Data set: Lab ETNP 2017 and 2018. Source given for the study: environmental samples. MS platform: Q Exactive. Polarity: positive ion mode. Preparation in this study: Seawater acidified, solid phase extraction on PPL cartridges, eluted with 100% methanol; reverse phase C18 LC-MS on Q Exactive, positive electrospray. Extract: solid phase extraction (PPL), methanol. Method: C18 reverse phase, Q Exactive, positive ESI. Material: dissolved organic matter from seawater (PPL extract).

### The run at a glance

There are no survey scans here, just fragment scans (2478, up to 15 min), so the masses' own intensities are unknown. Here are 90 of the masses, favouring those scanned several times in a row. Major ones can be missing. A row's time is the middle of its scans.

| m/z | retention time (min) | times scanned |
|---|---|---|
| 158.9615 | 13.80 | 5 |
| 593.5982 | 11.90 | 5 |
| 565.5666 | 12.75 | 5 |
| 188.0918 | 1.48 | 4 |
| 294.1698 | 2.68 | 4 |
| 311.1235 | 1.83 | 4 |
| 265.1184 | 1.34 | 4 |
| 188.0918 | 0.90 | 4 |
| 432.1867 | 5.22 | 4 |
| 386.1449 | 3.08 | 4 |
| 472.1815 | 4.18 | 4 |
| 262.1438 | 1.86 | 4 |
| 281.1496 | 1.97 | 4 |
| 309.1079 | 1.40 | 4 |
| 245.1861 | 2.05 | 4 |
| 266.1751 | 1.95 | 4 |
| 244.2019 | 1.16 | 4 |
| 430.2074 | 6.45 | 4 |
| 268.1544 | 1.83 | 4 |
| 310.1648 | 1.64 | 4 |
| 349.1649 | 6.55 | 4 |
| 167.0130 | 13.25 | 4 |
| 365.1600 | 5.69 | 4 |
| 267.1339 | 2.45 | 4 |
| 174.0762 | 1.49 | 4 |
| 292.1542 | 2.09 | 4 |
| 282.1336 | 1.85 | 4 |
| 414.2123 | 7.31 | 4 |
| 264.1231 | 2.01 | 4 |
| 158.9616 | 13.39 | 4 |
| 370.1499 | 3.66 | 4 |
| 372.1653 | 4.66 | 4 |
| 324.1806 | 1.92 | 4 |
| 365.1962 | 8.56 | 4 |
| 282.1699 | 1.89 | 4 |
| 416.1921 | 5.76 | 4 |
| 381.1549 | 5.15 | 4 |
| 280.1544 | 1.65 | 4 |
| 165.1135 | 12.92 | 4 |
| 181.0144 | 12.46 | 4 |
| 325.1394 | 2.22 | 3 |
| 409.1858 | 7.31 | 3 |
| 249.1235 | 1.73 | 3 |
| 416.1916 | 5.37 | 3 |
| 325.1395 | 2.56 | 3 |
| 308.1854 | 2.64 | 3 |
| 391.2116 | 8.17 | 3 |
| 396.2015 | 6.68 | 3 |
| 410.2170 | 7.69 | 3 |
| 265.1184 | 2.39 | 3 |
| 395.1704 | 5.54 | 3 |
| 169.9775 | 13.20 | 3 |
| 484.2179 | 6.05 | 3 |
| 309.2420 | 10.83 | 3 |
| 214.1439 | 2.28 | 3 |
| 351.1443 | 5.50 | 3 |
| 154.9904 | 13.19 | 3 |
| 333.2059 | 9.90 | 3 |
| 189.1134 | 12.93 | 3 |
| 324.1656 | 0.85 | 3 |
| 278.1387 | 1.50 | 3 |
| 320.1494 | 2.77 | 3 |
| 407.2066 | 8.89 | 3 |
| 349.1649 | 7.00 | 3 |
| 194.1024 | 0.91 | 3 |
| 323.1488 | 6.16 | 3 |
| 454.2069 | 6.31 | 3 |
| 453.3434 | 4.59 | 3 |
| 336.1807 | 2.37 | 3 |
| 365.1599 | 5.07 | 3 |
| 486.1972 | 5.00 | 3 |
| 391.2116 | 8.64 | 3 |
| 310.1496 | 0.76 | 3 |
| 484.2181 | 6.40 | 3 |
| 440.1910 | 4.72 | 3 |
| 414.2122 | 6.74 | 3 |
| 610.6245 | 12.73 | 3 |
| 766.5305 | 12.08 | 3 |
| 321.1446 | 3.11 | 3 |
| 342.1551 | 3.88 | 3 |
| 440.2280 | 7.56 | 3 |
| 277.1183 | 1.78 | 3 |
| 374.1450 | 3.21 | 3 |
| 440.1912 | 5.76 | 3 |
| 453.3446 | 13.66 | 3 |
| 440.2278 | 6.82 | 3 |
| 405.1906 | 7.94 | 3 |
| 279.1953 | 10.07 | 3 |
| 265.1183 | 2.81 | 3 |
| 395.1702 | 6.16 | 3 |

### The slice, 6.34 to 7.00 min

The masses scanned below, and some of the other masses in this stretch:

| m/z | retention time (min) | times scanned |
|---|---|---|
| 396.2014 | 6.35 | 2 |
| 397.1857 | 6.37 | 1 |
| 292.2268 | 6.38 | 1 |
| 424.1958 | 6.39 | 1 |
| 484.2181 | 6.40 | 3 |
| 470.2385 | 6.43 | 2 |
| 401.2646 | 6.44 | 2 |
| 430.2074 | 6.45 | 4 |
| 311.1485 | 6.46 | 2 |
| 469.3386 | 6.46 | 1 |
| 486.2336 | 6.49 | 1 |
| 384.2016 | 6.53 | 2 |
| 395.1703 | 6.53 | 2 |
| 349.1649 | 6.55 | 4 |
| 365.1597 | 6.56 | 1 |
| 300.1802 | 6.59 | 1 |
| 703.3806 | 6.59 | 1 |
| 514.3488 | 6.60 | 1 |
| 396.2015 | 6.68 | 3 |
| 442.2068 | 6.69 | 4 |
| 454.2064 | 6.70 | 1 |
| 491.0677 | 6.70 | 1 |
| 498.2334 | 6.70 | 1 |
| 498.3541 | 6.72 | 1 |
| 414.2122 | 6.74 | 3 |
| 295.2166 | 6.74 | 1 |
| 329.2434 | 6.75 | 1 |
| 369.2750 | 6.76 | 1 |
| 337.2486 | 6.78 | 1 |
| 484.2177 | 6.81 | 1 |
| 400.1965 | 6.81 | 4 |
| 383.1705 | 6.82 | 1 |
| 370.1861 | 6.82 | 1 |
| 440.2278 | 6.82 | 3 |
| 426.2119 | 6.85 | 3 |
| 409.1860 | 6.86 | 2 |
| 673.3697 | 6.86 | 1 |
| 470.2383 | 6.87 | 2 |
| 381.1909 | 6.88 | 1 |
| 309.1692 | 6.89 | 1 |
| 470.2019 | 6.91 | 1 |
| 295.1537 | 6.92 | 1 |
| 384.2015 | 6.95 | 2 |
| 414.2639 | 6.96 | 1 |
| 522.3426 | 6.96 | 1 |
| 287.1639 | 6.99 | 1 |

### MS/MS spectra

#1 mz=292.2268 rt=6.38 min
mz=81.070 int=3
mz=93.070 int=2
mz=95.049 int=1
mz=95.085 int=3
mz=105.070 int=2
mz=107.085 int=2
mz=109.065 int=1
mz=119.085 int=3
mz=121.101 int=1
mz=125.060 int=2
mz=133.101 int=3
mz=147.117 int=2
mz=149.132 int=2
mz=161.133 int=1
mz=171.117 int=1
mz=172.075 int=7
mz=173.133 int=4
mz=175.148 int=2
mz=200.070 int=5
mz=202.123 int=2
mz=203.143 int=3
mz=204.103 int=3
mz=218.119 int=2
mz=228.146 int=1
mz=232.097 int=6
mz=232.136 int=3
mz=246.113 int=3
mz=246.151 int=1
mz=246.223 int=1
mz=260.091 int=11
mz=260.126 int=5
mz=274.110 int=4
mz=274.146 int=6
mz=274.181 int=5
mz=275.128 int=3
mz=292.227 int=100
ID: Ion formula probably C18H30NO2+.

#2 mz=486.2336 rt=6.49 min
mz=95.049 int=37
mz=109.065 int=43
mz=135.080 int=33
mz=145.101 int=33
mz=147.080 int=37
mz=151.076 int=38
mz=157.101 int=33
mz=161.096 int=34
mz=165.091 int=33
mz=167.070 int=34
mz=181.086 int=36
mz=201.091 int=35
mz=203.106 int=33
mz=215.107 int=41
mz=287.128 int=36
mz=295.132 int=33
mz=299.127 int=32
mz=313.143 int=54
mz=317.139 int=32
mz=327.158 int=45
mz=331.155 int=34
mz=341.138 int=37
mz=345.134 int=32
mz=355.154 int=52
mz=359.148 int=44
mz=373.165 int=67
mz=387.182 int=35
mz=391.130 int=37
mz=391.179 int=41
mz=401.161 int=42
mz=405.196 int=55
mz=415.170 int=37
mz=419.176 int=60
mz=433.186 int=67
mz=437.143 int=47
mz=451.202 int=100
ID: Likely formula C23H32O10 ([M+NH4]+, ion C23H36NO10+).
Peak assignments: 95.049: C6H7O+ | 109.065: C7H9O+ | 135.080: C9H11O+ | 145.101: C11H13+ | 147.080: C10H11O+ | 151.076: C9H11O2+ | 157.101: C12H13+ | 161.096: C11H13O+ | 165.091: C10H13O2+ | 167.070: C9H11O3+ | 181.086: C10H13O3+ | 201.091: C13H13O2+ | 203.106: C13H15O2+ | 215.107: C14H15O2+ | 327.158: C20H23O4+ | 341.138: C20H21O5+ | 355.154: C21H23O5+ | 359.148: C20H23O6+ | 373.165: C21H25O6+ | 387.182: C22H27O6+ | 401.161: C22H25O7+ | 433.186: C23H29O8+

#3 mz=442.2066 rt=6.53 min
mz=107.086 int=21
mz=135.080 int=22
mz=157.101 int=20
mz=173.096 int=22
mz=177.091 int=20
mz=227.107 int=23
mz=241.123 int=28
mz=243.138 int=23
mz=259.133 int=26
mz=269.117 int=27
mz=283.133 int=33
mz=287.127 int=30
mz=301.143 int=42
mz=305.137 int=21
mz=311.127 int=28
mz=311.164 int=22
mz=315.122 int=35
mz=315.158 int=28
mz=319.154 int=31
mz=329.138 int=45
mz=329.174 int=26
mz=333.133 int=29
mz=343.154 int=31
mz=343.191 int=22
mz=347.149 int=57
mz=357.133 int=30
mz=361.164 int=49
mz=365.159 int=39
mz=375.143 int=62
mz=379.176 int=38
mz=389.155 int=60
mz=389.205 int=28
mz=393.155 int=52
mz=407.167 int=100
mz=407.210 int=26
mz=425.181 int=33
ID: Ion formula C21H32NO9+; adduct and structure open.
Peak assignments: 107.086: C8H11+ | 135.080: C9H11O+ | 157.101: C12H13+ | 173.096: C12H13O+ | 177.091: C11H13O2+ | 227.107: C15H15O2+ | 241.123: C16H17O2+ | 243.138: C16H19O2+ | 259.133: C16H19O3+ | 283.133: C18H19O3+ | 301.143: C18H21O4+ | 305.137: C17H21O5+ | 311.127: C19H19O4+ | 311.164: C20H23O3+ | 315.122: C18H19O5+ | 315.158: C19H23O4+ | 319.154: C18H23O5+ | 329.138: C19H21O5+ | 329.174: C20H25O4+ | 333.133: C18H21O6+ | 343.154: C20H23O5+ | 347.149: C19H23O6+ | 357.133: C20H21O6+ | 361.164: C20H25O6+ | 365.159: C19H25O7+ | 375.143: C20H23O7+ | 379.176: C20H27O7+ | 389.205: C18H31NO8+• | 393.155: C20H25O8+ | 425.181: C21H29O9+

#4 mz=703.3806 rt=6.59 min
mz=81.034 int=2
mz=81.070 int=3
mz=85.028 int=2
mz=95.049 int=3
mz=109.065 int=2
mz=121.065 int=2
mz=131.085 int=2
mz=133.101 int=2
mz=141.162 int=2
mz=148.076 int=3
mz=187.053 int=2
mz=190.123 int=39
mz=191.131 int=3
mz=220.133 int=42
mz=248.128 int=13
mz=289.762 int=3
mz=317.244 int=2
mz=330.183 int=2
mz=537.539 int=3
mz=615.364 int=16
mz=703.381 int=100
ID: Formula candidates: C37H55N2O11+ 0.10. Small ions: 133.101 C10H13+, 131.085 C10H11+, 121.065 C8H9O+, 109.065 C7H9O+, 95.049 C6H7O+, 85.028 C4H5O2+, 81.070 C6H9+, 81.034 C5H5O+.

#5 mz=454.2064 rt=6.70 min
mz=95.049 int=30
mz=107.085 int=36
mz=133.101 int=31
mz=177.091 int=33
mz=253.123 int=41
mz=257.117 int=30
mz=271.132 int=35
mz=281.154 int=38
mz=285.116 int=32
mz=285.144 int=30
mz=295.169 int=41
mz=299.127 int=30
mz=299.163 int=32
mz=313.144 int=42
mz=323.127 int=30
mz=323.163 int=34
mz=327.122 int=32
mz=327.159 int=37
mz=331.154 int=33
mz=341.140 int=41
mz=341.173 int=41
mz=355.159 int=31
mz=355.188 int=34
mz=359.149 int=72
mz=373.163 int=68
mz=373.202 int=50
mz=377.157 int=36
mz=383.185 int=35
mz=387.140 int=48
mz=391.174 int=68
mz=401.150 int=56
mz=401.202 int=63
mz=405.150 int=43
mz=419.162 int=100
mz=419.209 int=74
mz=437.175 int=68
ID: Ion formula C22H32NO9+; adduct and structure open.
Peak assignments: 95.049: C6H7O+ | 107.085: C8H11+ | 133.101: C10H13+ | 177.091: C11H13O2+ | 257.117: C16H17O3+ | 271.132: C17H19O3+ | 281.154: C19H21O2+ | 295.169: C20H23O2+ | 299.163: C19H23O3+ | 313.144: C19H21O4+ | 323.127: C20H19O4+ | 323.163: C21H23O3+ | 327.122: C19H19O5+ | 327.159: C20H23O4+ | 331.154: C19H23O5+ | 359.149: C20H23O6+ | 373.163: C21H25O6+ | 391.174: C21H27O7+ | 401.202: C19H31NO8+•

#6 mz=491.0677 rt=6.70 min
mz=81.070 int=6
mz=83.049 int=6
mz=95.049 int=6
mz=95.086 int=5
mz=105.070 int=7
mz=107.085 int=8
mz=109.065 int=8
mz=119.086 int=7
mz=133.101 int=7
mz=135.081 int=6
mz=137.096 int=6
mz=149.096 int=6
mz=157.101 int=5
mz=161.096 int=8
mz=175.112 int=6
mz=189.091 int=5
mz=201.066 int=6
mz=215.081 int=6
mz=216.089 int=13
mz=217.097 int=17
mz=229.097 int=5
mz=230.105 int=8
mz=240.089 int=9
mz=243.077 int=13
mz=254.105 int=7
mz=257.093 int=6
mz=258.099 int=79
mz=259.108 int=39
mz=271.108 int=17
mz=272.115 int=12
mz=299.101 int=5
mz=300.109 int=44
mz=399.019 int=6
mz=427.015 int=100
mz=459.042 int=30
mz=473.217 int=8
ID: Mass differences fit CH4O to 459.042. Small ions: 157.101 C12H13+, 149.096 C10H13O+, 135.081 C9H11O+, 133.101 C10H13+, 119.086 C9H11+, 109.065 C7H9O+, 107.085 C8H11+, 105.070 C8H9+, 95.086 C7H11+, 95.049 C6H7O+, 83.049 C5H7O+, 81.070 C6H9+.

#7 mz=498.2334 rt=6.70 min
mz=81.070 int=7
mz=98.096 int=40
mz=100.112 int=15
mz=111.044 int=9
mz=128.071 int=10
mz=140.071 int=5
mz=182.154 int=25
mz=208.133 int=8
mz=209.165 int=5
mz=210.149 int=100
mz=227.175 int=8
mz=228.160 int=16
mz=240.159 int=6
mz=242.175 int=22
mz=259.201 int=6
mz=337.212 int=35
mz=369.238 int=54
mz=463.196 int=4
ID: Ion formula C24H36NO10+; adduct and structure open. A better scan would help confirm this.
Peak assignments: 81.070: C6H9+ | 111.044: C6H7O2+ | 182.154: C11H20NO+ | 208.133: C12H18NO2+ | 210.149: C12H20NO2+ | 228.160: C12H22NO3+ | 240.159: C13H22NO3+ | 242.175: C13H24NO3+ | 463.196: C24H31O9+

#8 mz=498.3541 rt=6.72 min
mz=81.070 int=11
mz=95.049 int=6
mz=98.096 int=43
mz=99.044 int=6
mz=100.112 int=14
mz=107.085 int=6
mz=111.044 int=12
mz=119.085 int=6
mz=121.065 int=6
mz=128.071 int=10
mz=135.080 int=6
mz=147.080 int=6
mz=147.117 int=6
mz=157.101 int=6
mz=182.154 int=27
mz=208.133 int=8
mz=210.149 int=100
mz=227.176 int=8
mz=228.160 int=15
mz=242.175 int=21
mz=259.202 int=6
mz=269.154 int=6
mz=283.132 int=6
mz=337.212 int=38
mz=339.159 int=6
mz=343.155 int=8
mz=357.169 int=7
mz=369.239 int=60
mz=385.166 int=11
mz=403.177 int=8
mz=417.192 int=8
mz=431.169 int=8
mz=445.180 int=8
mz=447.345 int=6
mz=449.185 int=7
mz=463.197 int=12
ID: Likely formula C26H47N3O6 ([M+H]+, ion C26H48N3O6+).
Peak assignments: 81.070: C6H9+ | 95.049: C6H7O+ | 98.096: C6H12N+ | 99.044: C5H7O2+ | 100.112: C6H14N+ | 107.085: C8H11+ | 111.044: C6H7O2+ | 119.085: C9H11+ | 121.065: C8H9O+ | 128.071: C6H10NO2+ | 135.080: C9H11O+ | 147.080: C10H11O+ | 147.117: C11H15+ | 157.101: C12H13+ | 182.154: C11H20NO+ | 208.133: C12H18NO2+ | 210.149: C12H20NO2+ | 227.176: C12H23N2O2+ | 228.160: C12H22NO3+ | 242.175: C13H24NO3+ | 259.202: C13H27N2O3+ | 269.154: C18H21O2+ | 337.212: C18H29N2O4+ | 369.239: C19H33N2O5+

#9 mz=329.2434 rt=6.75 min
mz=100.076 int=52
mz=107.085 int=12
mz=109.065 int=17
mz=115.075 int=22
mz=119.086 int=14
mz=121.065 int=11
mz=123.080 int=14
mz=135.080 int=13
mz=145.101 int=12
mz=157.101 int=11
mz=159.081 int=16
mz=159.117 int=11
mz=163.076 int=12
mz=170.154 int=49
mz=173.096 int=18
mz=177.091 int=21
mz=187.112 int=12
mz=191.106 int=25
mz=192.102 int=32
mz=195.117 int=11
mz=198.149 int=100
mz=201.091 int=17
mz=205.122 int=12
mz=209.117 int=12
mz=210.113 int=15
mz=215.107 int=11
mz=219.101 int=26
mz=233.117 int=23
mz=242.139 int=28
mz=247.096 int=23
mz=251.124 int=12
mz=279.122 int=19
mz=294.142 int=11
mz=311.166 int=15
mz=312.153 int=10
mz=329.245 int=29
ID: Likely formula C17H32N2O4 ([M+H]+, ion C17H33N2O4+). A better scan would help confirm this.
Peak assignments: 100.076: C5H10NO+ | 107.085: C8H11+ | 109.065: C7H9O+ | 115.075: C6H11O2+ | 119.086: C9H11+ | 121.065: C8H9O+ | 123.080: C8H11O+ | 135.080: C9H11O+ | 145.101: C11H13+ | 157.101: C12H13+ | 159.081: C11H11O+ | 159.117: C12H15+ | 163.076: C10H11O2+ | 170.154: C10H20NO+ | 173.096: C12H13O+ | 177.091: C11H13O2+ | 198.149: C11H20NO2+ | 242.139: C12H20NO4+ | 329.245: C17H33N2O4+ (precursor)

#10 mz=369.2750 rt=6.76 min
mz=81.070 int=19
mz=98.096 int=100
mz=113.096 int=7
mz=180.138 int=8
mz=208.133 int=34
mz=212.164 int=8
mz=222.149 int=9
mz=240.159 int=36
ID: Formula candidates: C20H37N2O4+ 0.68. If right, neutral C20H36N2O4, [M+H]+. Under C20H37N2O4+: peaks explained: 240.159 C13H22NO3+, 222.149 C13H20NO2+, 212.164 C12H22NO2+, 208.133 C12H18NO2+, 180.138 C11H18NO+, 113.096 C7H13O+, 98.096 C6H12N+, 81.070 C6H9+.

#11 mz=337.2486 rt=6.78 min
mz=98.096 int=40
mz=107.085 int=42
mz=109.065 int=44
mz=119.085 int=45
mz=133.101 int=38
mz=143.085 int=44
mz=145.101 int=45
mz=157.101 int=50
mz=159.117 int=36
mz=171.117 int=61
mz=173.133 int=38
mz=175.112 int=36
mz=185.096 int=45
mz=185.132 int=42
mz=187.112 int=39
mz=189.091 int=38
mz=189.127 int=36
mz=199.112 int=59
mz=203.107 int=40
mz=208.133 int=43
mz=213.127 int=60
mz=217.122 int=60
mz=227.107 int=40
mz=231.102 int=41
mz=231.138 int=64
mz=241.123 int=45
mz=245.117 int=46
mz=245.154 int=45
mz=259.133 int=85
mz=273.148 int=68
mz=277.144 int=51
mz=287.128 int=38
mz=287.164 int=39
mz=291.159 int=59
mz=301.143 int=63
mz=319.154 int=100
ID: Probably not a sample metabolite as such: calcium adduct ion, CaC13H37N4O3+.

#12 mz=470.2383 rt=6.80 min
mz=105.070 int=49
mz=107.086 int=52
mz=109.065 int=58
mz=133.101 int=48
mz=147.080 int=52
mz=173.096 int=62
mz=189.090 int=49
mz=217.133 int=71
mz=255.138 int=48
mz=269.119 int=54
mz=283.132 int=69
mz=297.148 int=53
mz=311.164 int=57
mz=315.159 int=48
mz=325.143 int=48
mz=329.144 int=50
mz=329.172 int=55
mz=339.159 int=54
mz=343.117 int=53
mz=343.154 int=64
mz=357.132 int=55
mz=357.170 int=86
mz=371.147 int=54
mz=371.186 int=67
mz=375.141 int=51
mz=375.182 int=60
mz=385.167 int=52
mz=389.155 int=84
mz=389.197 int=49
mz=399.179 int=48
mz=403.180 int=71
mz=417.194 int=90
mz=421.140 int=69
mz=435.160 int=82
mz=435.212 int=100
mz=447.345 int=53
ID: Likely formula C23H32O9 ([M+NH4]+, ion C23H36NO9+).

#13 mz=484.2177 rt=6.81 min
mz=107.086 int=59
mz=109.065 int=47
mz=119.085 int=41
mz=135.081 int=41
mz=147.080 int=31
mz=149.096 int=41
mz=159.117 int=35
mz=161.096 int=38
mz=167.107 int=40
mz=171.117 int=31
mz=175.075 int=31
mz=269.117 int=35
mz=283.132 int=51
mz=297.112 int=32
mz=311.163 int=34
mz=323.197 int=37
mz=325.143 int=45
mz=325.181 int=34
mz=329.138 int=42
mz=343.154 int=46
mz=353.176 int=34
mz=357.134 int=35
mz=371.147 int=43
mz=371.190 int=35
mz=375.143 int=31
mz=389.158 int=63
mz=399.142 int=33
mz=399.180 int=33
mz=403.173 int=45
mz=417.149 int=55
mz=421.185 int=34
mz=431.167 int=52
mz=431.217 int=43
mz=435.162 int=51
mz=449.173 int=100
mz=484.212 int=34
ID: Ion formula probably C23H34NO10+.
Peak assignments: 107.086: C8H11+ | 109.065: C7H9O+ | 119.085: C9H11+ | 135.081: C9H11O+ | 147.080: C10H11O+ | 149.096: C10H13O+ | 159.117: C12H15+ | 161.096: C11H13O+ | 167.107: C10H15O2+ | 171.117: C13H15+ | 175.075: C11H11O2+ | 311.163: C20H23O3+ | 325.143: C20H21O4+ | 325.181: C21H25O3+ | 343.154: C20H23O5+ | 353.176: C22H25O4+ | 357.134: C20H21O6+ | 375.143: C20H23O7+ | 389.158: C21H25O7+ | 399.142: C22H23O7+ | 421.185: C22H29O8+ | 431.217: C20H33NO9+• | 484.212: C23H34NO10+ (precursor)

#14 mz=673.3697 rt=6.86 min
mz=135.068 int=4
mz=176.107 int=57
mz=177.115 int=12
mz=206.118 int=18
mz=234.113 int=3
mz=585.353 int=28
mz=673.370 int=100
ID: Formula candidates: C36H53N2O10+ 0.13.

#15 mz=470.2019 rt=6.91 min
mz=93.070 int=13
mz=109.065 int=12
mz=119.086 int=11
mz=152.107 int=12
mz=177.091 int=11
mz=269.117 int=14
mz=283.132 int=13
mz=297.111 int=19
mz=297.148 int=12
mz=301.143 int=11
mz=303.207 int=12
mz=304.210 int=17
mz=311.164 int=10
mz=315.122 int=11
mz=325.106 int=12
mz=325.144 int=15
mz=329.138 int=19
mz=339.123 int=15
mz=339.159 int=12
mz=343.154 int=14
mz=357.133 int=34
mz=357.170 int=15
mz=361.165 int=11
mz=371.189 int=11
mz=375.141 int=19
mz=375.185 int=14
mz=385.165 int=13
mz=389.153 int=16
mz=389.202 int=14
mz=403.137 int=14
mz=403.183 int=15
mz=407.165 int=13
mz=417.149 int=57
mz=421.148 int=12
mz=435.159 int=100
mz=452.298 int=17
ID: Likely formula C22H28O10 ([M+NH4]+, ion C22H32NO10+).

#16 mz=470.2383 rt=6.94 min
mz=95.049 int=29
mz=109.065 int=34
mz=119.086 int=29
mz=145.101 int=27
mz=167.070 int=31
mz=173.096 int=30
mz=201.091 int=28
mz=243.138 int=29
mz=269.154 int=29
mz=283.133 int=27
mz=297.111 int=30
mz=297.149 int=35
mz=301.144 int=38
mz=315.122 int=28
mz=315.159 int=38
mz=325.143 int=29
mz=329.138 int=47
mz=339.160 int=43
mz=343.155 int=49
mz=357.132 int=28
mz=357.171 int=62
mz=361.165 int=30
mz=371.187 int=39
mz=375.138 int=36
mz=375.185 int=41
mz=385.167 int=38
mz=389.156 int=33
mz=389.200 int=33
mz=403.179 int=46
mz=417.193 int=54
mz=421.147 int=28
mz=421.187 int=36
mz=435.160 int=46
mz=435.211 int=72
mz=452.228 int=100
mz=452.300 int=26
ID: Ion formula C23H36NO9+; adduct and structure open.
Peak assignments: 95.049: C6H7O+ | 109.065: C7H9O+ | 119.086: C9H11+ | 145.101: C11H13+ | 167.070: C9H11O3+ | 173.096: C12H13O+ | 201.091: C13H13O2+ | 243.138: C16H19O2+ | 325.143: C20H21O4+ | 339.160: C21H23O4+ | 343.155: C20H23O5+ | 357.132: C20H21O6+ | 357.171: C21H25O5+ | 361.165: C20H25O6+ | 371.187: C22H27O5+ | 417.193: C23H29O7+ | 421.187: C22H29O8+ | 452.228: C23H34NO8+

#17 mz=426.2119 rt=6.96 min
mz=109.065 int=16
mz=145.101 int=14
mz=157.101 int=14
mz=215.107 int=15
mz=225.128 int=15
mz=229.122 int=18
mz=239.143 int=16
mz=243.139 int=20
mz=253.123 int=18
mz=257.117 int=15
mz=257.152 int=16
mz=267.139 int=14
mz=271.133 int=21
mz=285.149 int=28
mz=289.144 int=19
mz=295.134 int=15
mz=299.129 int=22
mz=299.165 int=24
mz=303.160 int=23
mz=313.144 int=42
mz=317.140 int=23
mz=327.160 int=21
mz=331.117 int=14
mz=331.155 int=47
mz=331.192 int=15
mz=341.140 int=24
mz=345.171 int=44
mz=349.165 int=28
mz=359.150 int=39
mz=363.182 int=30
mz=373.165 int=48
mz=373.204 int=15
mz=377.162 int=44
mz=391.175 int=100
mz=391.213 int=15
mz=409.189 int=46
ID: Likely formula C21H28O8 ([M+NH4]+, ion C21H32NO8+).
Peak assignments: 109.065: C7H9O+ | 145.101: C11H13+ | 157.101: C12H13+ | 215.107: C14H15O2+ | 225.128: C16H17O+ | 229.122: C15H17O2+ | 243.139: C16H19O2+ | 257.152: C17H21O2+ | 267.139: C18H19O2+ | 285.149: C18H21O3+ | 289.144: C17H21O4+ | 295.134: C19H19O3+ | 299.129: C18H19O4+ | 299.165: C19H23O3+ | 303.160: C18H23O4+ | 313.144: C19H21O4+ | 317.140: C18H21O5+ | 327.160: C20H23O4+ | 331.117: C18H19O6+ | 331.155: C19H23O5+ | 331.192: C20H27O4+ | 345.171: C20H25O5+ | 349.165: C19H25O6+ | 359.150: C20H23O6+ | 363.182: C20H27O6+ | 373.165: C21H25O6+ | 391.175: C21H27O7+

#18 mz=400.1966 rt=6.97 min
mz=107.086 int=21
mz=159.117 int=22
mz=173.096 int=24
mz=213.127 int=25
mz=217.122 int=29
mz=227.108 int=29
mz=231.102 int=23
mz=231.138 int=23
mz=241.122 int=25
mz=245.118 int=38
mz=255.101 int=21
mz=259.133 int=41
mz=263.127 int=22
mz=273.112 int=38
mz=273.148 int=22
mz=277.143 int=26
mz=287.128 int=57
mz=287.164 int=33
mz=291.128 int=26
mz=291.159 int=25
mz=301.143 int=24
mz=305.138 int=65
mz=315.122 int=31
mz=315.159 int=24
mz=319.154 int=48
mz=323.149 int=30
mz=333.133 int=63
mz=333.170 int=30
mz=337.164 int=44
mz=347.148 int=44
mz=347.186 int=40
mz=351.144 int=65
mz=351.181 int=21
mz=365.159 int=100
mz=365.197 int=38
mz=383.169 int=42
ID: Likely formula C19H26O8 ([M+NH4]+, ion C19H30NO8+).
Peak assignments: 107.086: C8H11+ | 159.117: C12H15+ | 173.096: C12H13O+ | 213.127: C15H17O+ | 217.122: C14H17O2+ | 231.138: C15H19O2+ | 241.122: C16H17O2+ | 255.101: C16H15O3+ | 259.133: C16H19O3+ | 263.127: C15H19O4+ | 273.112: C16H17O4+ | 273.148: C17H21O3+ | 277.143: C16H21O4+ | 287.128: C17H19O4+ | 287.164: C18H23O3+ | 291.159: C17H23O4+ | 301.143: C18H21O4+ | 305.138: C17H21O5+ | 315.122: C18H19O5+ | 319.154: C18H23O5+ | 323.149: C17H23O6+ | 333.133: C18H21O6+ | 337.164: C18H25O6+ | 347.148: C19H23O6+ | 351.144: C18H23O7+ | 365.159: C19H25O7+ | 383.169: C19H27O8+

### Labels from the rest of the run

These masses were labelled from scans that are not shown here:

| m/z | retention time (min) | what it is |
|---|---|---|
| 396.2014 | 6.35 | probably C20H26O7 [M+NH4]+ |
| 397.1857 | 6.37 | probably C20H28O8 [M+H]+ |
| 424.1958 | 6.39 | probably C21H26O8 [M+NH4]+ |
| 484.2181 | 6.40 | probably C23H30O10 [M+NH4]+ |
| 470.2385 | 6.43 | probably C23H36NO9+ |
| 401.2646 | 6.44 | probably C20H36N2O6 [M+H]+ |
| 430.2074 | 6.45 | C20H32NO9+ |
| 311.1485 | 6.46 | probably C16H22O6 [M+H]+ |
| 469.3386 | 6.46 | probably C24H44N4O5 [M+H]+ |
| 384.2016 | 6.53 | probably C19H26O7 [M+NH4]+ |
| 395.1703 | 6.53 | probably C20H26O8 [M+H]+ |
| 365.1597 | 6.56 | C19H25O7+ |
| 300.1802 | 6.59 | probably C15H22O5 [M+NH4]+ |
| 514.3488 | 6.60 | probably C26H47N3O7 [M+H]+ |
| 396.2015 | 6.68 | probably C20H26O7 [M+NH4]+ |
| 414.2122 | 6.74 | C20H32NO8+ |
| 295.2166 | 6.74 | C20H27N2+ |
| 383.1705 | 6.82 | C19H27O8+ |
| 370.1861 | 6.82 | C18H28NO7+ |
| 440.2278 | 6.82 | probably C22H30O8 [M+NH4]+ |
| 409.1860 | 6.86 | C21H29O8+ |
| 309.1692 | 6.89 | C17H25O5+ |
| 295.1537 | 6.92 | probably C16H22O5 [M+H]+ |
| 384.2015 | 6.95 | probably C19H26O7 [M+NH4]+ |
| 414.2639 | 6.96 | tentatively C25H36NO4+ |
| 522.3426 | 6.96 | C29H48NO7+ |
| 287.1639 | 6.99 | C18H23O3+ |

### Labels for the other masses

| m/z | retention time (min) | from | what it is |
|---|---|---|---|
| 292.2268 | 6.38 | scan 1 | tentatively C18H30NO2+ |
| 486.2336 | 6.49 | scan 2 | probably C23H32O10 [M+NH4]+ |
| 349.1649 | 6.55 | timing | probably [M+H-H2O]+ of the molecule that gives 384.2016 (C19H26O7) |
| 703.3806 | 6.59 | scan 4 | unassigned |
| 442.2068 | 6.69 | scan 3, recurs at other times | C21H32NO9+ (perhaps background, or a peak's tail) |
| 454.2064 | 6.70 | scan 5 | C22H32NO9+ |
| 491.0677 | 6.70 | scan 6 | unassigned |
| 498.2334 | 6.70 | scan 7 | probably C24H36NO10+ |
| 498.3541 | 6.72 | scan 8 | probably C26H47N3O6 [M+H]+ |
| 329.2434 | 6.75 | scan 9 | probably C17H32N2O4 [M+H]+ |
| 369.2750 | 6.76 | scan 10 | unassigned |
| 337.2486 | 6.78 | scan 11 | probably a calcium adduct ion |
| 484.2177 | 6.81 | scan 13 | tentatively C23H34NO10+ |
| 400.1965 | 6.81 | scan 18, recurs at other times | probably C19H26O8 [M+NH4]+ (perhaps background, or a peak's tail) |
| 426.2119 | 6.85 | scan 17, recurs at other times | probably C21H28O8 [M+NH4]+ (perhaps background, or a peak's tail) |
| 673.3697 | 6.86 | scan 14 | unassigned |
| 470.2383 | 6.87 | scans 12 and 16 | probably C23H32O9 [M+NH4]+ |
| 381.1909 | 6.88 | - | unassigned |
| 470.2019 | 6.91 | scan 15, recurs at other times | probably C22H28O10 [M+NH4]+ (perhaps background, or a peak's tail) |

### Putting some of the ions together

- At 6.53 min, 2 masses probably come from one molecule, C19H26O7: 384.2016 [M+NH4]+ and 349.1649 [M+H-H2O]+.